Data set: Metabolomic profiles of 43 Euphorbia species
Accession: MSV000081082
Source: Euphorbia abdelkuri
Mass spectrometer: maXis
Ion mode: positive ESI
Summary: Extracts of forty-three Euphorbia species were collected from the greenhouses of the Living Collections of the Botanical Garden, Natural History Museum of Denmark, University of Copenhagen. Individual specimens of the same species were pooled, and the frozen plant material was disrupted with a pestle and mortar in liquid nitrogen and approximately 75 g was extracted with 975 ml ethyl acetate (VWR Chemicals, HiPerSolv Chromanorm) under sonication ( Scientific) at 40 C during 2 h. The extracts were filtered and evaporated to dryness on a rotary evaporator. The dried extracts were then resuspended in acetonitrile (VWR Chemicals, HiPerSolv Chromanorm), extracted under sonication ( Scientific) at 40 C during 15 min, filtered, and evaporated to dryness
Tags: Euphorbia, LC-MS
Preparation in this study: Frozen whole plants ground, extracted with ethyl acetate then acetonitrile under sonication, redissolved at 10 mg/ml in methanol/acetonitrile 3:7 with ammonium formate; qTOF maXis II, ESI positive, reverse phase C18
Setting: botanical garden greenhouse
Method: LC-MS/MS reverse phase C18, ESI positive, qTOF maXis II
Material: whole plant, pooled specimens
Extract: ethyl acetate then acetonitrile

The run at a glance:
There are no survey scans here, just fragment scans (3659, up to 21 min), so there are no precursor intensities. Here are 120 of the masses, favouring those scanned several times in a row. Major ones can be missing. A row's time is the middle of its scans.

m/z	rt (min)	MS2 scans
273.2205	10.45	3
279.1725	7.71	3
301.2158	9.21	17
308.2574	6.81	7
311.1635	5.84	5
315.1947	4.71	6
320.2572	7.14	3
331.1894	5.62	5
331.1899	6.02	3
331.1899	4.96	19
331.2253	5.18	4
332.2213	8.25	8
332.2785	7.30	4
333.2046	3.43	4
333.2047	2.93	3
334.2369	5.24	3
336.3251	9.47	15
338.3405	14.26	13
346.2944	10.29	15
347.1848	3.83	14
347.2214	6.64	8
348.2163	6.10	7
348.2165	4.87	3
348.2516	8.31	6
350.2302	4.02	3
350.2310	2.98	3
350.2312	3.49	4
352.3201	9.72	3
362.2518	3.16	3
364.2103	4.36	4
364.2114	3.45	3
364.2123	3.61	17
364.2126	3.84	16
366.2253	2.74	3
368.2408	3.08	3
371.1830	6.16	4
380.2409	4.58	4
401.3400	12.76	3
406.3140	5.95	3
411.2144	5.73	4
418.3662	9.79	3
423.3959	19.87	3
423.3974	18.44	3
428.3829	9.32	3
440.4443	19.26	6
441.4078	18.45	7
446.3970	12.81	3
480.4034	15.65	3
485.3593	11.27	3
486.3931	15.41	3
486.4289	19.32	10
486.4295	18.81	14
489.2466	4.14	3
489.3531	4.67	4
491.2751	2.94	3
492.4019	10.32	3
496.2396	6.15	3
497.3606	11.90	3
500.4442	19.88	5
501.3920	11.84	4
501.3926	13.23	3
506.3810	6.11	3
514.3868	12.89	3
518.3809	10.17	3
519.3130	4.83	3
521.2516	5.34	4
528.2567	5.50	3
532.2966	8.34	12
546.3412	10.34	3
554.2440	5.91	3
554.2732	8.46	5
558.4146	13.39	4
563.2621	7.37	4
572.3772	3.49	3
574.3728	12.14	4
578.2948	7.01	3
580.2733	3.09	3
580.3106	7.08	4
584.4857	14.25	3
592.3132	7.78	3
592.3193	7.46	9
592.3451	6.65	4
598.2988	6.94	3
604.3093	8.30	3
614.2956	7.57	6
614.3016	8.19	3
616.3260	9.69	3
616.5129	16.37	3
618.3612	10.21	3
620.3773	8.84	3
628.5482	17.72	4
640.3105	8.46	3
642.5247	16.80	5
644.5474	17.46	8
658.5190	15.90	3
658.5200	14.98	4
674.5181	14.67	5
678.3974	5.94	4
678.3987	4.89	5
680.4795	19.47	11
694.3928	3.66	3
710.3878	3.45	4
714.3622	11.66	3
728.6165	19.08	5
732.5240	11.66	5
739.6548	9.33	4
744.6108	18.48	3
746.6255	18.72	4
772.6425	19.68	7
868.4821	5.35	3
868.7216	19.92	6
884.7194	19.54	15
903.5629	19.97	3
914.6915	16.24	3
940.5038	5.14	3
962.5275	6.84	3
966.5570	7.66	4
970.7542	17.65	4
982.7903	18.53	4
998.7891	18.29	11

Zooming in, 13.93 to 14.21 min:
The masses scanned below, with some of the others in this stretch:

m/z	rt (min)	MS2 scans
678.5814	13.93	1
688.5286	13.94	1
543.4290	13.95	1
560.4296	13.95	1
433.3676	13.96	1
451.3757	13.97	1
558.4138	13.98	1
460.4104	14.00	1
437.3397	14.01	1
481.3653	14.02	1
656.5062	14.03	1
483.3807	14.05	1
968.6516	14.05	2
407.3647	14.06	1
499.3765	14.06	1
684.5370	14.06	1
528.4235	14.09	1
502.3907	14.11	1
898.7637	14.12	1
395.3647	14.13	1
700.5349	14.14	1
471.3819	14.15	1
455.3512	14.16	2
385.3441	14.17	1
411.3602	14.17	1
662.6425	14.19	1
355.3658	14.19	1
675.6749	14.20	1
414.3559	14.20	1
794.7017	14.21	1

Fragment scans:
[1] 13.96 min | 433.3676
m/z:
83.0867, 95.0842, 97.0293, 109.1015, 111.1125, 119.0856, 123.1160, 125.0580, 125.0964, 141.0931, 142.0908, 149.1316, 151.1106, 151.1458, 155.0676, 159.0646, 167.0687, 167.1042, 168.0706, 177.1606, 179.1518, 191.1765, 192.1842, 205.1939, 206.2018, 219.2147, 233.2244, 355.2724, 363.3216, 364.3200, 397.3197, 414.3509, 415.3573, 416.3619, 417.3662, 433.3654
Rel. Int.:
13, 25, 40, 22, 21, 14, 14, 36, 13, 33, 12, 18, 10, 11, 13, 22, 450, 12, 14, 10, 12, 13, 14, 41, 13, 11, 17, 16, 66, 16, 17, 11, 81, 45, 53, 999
Ion formula probably C28H49O3+. This ion alone may not settle the call.
Peaks: m/z 433.3654 precursor | m/z 205.1939 C15H25+ | m/z 167.0687 C9H11O3+ | m/z 125.0580 C7H9O2+ | m/z 95.0842 C7H11+

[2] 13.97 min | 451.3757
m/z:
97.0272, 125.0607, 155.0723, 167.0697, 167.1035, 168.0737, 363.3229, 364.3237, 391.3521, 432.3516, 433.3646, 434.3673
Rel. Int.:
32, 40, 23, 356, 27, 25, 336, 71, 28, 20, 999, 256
Likely formula C28H50O4 ([M+H]+, ion C28H51O4+).
Peaks: m/z 433.3646 C28H49O3+ | m/z 363.3229 C24H43O2+ | m/z 167.0697 C9H11O3+

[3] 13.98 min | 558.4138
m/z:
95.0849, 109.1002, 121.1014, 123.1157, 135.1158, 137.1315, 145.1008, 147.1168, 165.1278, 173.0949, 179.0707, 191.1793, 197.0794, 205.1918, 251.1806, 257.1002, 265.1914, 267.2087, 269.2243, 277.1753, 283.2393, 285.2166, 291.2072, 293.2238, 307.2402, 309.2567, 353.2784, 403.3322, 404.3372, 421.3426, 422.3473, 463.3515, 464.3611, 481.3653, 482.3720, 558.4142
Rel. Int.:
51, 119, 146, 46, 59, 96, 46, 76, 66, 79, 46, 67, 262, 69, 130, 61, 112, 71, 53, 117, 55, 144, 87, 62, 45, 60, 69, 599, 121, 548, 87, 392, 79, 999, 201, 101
Likely formula C34H52O5 ([M+NH4]+, ion C34H56NO5+).
Peaks: m/z 558.4142 precursor | m/z 482.3720 C32H50O3+• | m/z 481.3653 C32H49O3+ | m/z 421.3426 C30H45O+ | m/z 309.2567 C23H33+ | m/z 307.2402 C23H31+ | m/z 293.2238 C22H29+ | m/z 283.2393 C21H31+ | m/z 269.2243 C20H29+ | m/z 267.2087 C20H27+ | m/z 197.0794 C10H13O4+ | m/z 173.0949 C12H13O+ | m/z 147.1168 C11H15+ | m/z 145.1008 C11H13+ | m/z 137.1315 C10H17+ | m/z 135.1158 C10H15+ | m/z 123.1157 C9H15+ | m/z 109.1002 C8H13+ | m/z 95.0849 C7H11+

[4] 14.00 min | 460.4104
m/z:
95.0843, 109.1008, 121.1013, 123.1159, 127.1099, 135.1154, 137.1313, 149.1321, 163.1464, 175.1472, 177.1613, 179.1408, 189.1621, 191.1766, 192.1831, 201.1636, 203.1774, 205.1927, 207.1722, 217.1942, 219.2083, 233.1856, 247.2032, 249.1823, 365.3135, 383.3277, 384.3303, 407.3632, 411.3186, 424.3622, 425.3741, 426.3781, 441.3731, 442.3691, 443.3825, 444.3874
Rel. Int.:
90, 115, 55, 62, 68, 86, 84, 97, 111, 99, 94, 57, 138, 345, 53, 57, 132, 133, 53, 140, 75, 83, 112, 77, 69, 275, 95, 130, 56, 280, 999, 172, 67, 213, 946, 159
Likely formula C30H50O2 ([M+NH4]+, ion C30H54NO2+).

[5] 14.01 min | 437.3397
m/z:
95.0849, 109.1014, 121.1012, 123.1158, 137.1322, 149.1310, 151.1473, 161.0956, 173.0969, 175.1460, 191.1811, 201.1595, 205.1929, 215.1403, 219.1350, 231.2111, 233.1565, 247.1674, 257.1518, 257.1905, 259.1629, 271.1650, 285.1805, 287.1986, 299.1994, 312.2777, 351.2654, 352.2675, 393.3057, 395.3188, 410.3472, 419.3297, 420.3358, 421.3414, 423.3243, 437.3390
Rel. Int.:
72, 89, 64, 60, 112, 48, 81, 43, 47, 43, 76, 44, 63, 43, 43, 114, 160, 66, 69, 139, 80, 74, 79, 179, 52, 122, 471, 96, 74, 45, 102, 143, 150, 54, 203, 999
Ion formula C30H45O2+; adduct and structure open.
Peaks: m/z 437.3390 precursor | m/z 423.3243 C29H43O2+ | m/z 420.3358 C30H44O+• | m/z 419.3297 C30H43O+ | m/z 351.2654 C25H35O+ | m/z 312.2777 C23H36+• | m/z 299.1994 C20H27O2+ | m/z 287.1986 C19H27O2+ | m/z 257.1518 C17H21O2+ | m/z 247.1674 C16H23O2+ | m/z 205.1929 C15H25+ | m/z 175.1460 C13H19+ | m/z 161.0956 C11H13O+ | m/z 151.1473 C11H19+ | m/z 137.1322 C10H17+ | m/z 123.1158 C9H15+ | m/z 109.1014 C8H13+ | m/z 95.0849 C7H11+

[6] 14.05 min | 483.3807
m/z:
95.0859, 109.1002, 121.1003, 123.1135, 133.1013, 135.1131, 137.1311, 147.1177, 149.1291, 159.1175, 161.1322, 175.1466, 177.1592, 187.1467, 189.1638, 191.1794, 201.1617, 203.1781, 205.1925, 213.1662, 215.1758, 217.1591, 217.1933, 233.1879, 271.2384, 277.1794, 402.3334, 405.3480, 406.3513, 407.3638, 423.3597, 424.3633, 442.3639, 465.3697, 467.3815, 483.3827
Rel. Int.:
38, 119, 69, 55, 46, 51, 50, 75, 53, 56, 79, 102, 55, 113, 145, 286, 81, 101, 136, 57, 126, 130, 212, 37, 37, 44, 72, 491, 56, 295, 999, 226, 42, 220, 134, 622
Likely formula C32H50O3 ([M+H]+, ion C32H51O3+). Likely class: Prenol lipids.
Peaks: m/z 483.3827 precursor | m/z 465.3697 C32H49O2+ | m/z 423.3597 C30H47O+ | m/z 407.3638 C30H47+ | m/z 405.3480 C30H45+ | m/z 217.1933 C16H25+ | m/z 203.1781 C15H23+ | m/z 201.1617 C15H21+ | m/z 187.1467 C14H19+ | m/z 175.1466 C13H19+ | m/z 161.1322 C12H17+ | m/z 137.1311 C10H17+ | m/z 109.1002 C8H13+

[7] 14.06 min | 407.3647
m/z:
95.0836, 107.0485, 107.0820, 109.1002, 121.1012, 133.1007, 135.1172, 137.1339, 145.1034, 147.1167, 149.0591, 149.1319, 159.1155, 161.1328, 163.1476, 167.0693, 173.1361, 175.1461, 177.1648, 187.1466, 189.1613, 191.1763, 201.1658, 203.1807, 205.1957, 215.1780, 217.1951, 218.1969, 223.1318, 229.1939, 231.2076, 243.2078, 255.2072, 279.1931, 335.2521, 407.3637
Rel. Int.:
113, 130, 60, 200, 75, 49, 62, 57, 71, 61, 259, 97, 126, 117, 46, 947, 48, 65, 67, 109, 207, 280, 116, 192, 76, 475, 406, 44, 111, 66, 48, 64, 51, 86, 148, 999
Ion formula probably C30H47+.

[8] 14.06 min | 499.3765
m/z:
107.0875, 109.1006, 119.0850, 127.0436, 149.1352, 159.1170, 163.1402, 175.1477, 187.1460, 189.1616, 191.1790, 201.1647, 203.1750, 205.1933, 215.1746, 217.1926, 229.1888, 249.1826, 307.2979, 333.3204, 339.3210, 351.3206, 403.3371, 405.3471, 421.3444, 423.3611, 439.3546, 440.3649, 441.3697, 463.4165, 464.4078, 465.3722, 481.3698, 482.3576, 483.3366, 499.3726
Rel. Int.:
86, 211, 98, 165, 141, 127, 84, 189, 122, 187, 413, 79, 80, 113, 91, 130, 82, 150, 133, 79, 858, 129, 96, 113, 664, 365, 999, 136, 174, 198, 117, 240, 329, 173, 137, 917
Ion formula C32H51O4+; adduct and structure open. This ion alone may not settle the call.
Peaks: m/z 499.3726 precursor | m/z 441.3697 C30H49O2+ | m/z 439.3546 C30H47O2+ | m/z 423.3611 C30H47O+ | m/z 421.3444 C30H45O+ | m/z 405.3471 C30H45+ | m/z 307.2979 C21H39O+ | m/z 249.1826 C16H25O2+ | m/z 217.1926 C16H25+ | m/z 205.1933 C15H25+ | m/z 189.1616 C14H21+ | m/z 187.1460 C14H19+ | m/z 175.1477 C13H19+ | m/z 119.0850 C9H11+ | m/z 109.1006 C8H13+

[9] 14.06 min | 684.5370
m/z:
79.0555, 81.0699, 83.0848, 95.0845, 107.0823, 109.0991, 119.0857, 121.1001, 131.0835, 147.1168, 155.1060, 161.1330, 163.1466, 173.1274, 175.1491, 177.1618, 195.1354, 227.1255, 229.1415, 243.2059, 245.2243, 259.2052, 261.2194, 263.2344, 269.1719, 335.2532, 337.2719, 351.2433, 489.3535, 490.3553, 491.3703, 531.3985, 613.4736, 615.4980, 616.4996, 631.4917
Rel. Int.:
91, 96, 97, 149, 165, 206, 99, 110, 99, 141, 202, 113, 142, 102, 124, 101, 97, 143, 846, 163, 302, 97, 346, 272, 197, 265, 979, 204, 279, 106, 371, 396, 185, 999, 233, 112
Small ions: 173.1274 C8H17N2O2+, 163.1466 C12H19+, 155.1060 C9H15O2+, 95.0845 C7H11+, 83.0848 C6H11+, 81.0699 C6H9+. No formula scored well. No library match.

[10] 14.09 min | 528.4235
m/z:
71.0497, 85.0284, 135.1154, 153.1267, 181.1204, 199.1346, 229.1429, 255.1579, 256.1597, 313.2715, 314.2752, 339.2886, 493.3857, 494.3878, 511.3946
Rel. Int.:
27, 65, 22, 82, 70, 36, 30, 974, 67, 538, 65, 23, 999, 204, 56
Ion formula C30H58NO6+; adduct and structure open. Likely class: Glycerolipids.
Peaks: m/z 511.3946 C30H55O6+ | m/z 493.3857 C30H53O5+ | m/z 313.2715 C19H37O3+ | m/z 255.1579 C14H23O4+ | m/z 181.1204 C11H17O2+ | m/z 153.1267 C10H17O+ | m/z 85.0284 C4H5O2+

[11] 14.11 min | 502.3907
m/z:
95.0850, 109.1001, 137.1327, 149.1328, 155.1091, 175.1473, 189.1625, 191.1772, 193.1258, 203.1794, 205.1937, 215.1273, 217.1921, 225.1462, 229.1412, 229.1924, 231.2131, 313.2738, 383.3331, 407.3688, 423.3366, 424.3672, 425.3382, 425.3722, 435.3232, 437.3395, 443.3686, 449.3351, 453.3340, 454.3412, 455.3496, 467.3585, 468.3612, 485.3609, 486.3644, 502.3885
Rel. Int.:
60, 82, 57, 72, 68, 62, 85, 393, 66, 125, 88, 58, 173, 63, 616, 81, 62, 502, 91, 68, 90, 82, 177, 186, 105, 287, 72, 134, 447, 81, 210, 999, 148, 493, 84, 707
Small ions: 109.1001 C8H13+, 95.0850 C7H11+. No formula scored well. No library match.

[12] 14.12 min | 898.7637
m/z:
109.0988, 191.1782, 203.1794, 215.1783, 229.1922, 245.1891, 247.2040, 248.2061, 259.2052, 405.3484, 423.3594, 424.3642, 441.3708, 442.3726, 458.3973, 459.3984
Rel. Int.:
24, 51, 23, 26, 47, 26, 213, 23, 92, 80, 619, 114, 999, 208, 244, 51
Likely formula C30H48O2 ([2M+NH4]+, ion C60H100NO4+). This ion alone may not settle the call.
Peaks: m/z 458.3973 C30H52NO2+ | m/z 441.3708 C30H49O2+ | m/z 423.3594 C30H47O+ | m/z 405.3484 C30H45+ | m/z 247.2040 C17H27O+

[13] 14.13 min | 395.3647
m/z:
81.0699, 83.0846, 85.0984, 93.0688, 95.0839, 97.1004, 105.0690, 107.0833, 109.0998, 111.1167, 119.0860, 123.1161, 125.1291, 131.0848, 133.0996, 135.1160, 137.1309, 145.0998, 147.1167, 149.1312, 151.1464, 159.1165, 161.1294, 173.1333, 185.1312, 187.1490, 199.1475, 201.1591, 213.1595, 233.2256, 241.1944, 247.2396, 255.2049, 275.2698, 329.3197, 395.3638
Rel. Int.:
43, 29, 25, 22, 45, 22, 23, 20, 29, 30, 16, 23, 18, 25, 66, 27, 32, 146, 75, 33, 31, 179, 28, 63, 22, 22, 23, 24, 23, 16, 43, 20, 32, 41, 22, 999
Ion formula probably C29H47+.
Peaks: m/z 395.3638 precursor | m/z 247.2396 C18H31+ | m/z 241.1944 C18H25+ | m/z 233.2256 C17H29+ | m/z 199.1475 C15H19+ | m/z 185.1312 C14H17+ | m/z 159.1165 C12H15+ | m/z 151.1464 C11H19+ | m/z 147.1167 C11H15+ | m/z 145.0998 C11H13+ | m/z 137.1309 C10H17+ | m/z 135.1160 C10H15+ | m/z 133.0996 C10H13+ | m/z 131.0848 C10H11+ | m/z 123.1161 C9H15+ | m/z 111.1167 C8H15+ | m/z 109.0998 C8H13+ | m/z 105.0690 C8H9+ | m/z 97.1004 C7H13+ | m/z 95.0839 C7H11+ | m/z 93.0688 C7H9+ | m/z 83.0846 C6H11+ | m/z 81.0699 C6H9+
Chance of each structure: 19% Ikshusterol, CCC(CCC(C)C1CCC2C3C(O)C=C4CC(O)CCC4(C)C3CCC12C)C(C)C as [M+H-2H2O]+ | 4% Stigmast-4-ene-3,6-diol, CCC(CCC(C)C1CCC2C3CC(O)C4=CC(O)CCC4(C)C3CCC12C)C(C)C as [M+H-2H2O]+ | 4% CCC(CCC(C)C1CCC2C3C=CC4=CC=CCC4(C)C3CCC12C)C(C)C as [M+H]+ | 73% something else

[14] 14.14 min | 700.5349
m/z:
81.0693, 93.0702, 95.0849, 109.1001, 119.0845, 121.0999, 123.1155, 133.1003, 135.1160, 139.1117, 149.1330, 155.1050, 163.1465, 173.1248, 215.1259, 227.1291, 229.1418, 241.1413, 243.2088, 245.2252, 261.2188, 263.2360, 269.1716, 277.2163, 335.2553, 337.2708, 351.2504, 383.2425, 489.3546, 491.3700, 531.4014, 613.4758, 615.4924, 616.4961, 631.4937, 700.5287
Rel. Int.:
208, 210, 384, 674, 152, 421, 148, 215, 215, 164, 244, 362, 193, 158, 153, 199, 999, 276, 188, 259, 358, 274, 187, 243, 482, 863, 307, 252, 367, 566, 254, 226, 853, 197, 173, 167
Small ions: 163.1465 C12H19+, 135.1160 C10H15+, 133.1003 C10H13+, 123.1155 C9H15+, 119.0845 C9H11+, 109.1001 C8H13+, 95.0849 C7H11+, 81.0693 C6H9+. No formula scored well. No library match.

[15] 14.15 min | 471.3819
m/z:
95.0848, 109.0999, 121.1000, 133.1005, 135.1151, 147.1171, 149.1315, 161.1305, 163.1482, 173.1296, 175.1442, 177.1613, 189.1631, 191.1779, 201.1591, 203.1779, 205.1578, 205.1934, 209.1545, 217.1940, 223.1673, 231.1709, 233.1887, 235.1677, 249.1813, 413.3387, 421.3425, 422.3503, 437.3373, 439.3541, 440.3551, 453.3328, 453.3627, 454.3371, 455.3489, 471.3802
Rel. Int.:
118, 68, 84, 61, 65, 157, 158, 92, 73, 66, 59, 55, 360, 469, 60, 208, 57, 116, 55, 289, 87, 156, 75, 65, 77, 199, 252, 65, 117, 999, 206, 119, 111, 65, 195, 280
Likely formula C31H50O3 ([M+H]+, ion C31H51O3+).
Peaks: m/z 471.3802 precursor | m/z 455.3489 C30H47O3+ | m/z 439.3541 C30H47O2+ | m/z 437.3373 C30H45O2+ | m/z 421.3425 C30H45O+ | m/z 413.3387 C28H45O2+ | m/z 235.1677 C15H23O2+ | m/z 233.1887 C16H25O+ | m/z 223.1673 C14H23O2+ | m/z 217.1940 C16H25+ | m/z 205.1934 C15H25+ | m/z 205.1578 C14H21O+ | m/z 203.1779 C15H23+ | m/z 189.1631 C14H21+ | m/z 161.1305 C12H17+ | m/z 135.1151 C10H15+ | m/z 133.1005 C10H13+ | m/z 109.0999 C8H13+ | m/z 95.0848 C7H11+

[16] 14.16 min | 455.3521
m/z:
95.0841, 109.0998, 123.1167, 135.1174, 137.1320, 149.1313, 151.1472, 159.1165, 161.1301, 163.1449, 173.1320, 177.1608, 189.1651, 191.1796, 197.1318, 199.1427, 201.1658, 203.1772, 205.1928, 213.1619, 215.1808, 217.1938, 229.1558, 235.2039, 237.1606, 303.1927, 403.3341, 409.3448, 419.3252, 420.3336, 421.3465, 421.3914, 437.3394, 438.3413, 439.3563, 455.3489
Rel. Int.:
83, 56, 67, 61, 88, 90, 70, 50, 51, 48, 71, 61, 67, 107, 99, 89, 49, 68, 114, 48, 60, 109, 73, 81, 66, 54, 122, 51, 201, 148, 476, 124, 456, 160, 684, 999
Ion formula C30H47O3+; adduct and structure open.

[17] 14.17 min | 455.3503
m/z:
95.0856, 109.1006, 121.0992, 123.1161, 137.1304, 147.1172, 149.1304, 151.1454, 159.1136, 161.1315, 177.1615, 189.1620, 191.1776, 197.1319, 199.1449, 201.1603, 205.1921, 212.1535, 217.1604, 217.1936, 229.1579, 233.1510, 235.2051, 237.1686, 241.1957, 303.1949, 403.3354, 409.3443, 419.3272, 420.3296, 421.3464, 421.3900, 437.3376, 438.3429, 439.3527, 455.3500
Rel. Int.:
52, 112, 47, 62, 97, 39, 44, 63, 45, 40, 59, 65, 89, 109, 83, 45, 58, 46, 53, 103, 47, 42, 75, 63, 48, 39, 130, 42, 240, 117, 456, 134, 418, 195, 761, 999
Ion formula C30H47O3+; adduct and structure open.

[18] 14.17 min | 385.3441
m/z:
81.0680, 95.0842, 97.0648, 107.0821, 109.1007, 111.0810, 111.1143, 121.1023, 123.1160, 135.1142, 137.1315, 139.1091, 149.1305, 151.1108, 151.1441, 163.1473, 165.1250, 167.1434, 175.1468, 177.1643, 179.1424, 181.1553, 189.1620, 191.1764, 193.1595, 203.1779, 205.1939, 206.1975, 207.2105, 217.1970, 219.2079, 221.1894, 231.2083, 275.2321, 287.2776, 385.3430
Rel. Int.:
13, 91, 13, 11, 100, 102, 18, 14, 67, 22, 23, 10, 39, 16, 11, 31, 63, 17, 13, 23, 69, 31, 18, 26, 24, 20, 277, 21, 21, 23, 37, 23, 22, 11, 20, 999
Likely formula C27H44O ([M+H]+, ion C27H45O+).
Peaks: m/z 385.3430 precursor | m/z 231.2083 C17H27+ | m/z 221.1894 C15H25O+ | m/z 205.1939 C15H25+ | m/z 203.1779 C15H23+ | m/z 189.1620 C14H21+ | m/z 179.1424 C12H19O+ | m/z 175.1468 C13H19+ | m/z 163.1473 C12H19+ | m/z 151.1108 C10H15O+ | m/z 137.1315 C10H17+ | m/z 123.1160 C9H15+ | m/z 109.1007 C8H13+ | m/z 97.0648 C6H9O+ | m/z 95.0842 C7H11+

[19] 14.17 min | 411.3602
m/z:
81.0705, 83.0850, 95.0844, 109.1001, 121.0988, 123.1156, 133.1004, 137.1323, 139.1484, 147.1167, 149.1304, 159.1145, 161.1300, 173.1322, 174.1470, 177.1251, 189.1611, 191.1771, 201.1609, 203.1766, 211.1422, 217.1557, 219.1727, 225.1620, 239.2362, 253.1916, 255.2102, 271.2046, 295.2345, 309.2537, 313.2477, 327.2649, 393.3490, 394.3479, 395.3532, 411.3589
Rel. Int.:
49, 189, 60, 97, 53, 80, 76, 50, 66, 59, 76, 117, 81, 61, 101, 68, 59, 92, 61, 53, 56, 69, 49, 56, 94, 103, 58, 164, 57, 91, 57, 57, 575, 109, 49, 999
Precursor loses H2O to 393.3490. Small ions: 137.1323 C10H17+, 133.1004 C10H13+, 123.1156 C9H15+, 109.1001 C8H13+, 95.0844 C7H11+, 83.0850 C6H11+. No formula scored well. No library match.

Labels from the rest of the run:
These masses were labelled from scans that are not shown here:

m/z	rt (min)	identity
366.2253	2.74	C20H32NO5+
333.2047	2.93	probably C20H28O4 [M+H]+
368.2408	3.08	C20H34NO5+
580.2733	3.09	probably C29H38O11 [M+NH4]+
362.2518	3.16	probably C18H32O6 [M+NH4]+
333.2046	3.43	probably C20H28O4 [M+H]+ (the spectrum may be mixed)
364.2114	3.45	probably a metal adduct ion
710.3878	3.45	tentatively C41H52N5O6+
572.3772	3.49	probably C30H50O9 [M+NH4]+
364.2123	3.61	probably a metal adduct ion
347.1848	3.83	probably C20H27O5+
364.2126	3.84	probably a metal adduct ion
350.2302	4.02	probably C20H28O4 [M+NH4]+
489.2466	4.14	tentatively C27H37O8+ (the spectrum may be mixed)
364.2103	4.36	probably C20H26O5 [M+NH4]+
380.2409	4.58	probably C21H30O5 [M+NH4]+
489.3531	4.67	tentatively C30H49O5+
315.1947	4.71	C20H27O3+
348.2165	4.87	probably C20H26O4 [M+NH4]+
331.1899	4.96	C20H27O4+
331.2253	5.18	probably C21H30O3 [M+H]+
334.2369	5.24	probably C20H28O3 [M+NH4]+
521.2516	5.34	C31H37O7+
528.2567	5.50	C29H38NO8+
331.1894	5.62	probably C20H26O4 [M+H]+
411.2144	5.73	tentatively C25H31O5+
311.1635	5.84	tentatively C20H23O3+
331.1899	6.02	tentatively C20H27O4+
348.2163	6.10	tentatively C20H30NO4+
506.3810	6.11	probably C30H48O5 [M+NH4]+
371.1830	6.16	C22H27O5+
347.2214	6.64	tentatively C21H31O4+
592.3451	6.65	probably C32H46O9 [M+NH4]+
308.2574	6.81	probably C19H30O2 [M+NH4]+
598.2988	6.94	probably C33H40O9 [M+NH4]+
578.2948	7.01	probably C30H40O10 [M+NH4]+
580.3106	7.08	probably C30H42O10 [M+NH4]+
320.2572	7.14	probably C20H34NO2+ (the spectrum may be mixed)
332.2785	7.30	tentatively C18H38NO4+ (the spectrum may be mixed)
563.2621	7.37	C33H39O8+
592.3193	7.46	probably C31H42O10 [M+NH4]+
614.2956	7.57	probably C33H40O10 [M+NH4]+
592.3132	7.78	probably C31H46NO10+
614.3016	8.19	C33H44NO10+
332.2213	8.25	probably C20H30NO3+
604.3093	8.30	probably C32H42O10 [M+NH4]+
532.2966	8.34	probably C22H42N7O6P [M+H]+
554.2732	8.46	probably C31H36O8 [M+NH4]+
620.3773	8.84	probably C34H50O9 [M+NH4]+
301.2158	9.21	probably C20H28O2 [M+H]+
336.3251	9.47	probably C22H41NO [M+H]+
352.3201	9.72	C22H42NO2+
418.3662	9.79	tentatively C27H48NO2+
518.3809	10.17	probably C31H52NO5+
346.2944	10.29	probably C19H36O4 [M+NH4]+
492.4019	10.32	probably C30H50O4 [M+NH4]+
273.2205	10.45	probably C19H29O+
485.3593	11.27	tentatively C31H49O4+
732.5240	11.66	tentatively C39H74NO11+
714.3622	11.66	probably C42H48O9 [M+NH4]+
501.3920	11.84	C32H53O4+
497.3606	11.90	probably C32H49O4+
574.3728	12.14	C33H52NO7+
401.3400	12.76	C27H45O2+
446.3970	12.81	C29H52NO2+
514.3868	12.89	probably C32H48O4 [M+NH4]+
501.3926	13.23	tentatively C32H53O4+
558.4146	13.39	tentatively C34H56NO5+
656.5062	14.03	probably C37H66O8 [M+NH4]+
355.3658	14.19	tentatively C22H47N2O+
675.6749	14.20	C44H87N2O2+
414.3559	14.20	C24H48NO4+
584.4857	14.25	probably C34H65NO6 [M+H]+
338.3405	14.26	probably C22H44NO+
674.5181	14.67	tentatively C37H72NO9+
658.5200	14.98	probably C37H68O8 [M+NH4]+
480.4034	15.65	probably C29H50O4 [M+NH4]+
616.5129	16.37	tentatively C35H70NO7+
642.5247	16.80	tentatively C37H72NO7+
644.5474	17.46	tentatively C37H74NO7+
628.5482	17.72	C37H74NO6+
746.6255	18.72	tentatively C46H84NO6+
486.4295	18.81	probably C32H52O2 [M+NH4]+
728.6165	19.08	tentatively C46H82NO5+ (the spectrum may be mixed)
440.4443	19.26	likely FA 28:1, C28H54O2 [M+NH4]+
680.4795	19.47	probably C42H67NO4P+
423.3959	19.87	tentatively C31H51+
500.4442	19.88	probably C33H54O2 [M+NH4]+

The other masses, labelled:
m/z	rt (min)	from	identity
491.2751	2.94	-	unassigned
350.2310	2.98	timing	probably [M+NH4]+ of the molecule that gives 333.2047 (C20H28O4)
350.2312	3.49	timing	probably [M+NH4]+ of the molecule that gives 333.2046 (C20H28O4)
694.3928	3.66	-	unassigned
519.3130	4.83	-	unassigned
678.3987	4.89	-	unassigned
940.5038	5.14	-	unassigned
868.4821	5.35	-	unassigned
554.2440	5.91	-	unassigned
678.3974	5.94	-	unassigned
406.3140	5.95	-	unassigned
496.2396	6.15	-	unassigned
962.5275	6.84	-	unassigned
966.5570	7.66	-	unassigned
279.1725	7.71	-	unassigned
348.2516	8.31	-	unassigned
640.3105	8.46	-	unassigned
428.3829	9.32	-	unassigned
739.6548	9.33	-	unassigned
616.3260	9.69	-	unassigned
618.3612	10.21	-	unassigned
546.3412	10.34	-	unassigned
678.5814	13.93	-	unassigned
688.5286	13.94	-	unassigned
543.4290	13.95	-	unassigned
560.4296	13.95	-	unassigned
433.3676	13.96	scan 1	tentatively C28H49O3+
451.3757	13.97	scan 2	probably C28H50O4 [M+H]+
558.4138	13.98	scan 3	probably C34H52O5 [M+NH4]+
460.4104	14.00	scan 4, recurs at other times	probably C30H50O2 [M+NH4]+ (perhaps background, or a peak's tail)
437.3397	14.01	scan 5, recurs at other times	C30H45O2+ (perhaps background, or a peak's tail)
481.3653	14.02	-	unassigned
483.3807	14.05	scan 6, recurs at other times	probably C32H50O3 [M+H]+ (perhaps background, or a peak's tail)
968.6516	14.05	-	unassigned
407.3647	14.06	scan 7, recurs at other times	tentatively C30H47+ (perhaps background, or a peak's tail)
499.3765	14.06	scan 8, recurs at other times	probably C32H51O4+ (perhaps background, or a peak's tail)
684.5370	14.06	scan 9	unassigned
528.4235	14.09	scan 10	C30H58NO6+
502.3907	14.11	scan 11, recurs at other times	unassigned (perhaps background, or a peak's tail)
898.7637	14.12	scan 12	probably C30H48O2 [2M+NH4]+
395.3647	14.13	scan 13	tentatively C29H47+
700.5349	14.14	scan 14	unassigned
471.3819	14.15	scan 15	probably C31H50O3 [M+H]+
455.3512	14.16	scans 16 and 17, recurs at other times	probably C30H47O3+ (perhaps background, or a peak's tail)
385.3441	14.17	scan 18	probably C27H44O [M+H]+
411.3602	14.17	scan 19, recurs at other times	unassigned (perhaps background, or a peak's tail)
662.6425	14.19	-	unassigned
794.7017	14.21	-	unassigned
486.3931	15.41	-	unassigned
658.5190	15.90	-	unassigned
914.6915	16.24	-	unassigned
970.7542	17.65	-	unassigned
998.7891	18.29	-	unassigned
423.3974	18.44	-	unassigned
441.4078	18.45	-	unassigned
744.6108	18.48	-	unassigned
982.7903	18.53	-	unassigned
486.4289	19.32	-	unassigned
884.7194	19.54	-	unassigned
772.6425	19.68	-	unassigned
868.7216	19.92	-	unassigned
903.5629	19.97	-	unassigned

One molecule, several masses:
- At 2.93 min, 2 masses probably come from one molecule, C20H28O4: 333.2047 [M+H]+ and 350.2310 [M+NH4]+.
- At 3.43 min, 2 masses probably come from one molecule, C20H28O4: 333.2046 [M+H]+ and 350.2312 [M+NH4]+.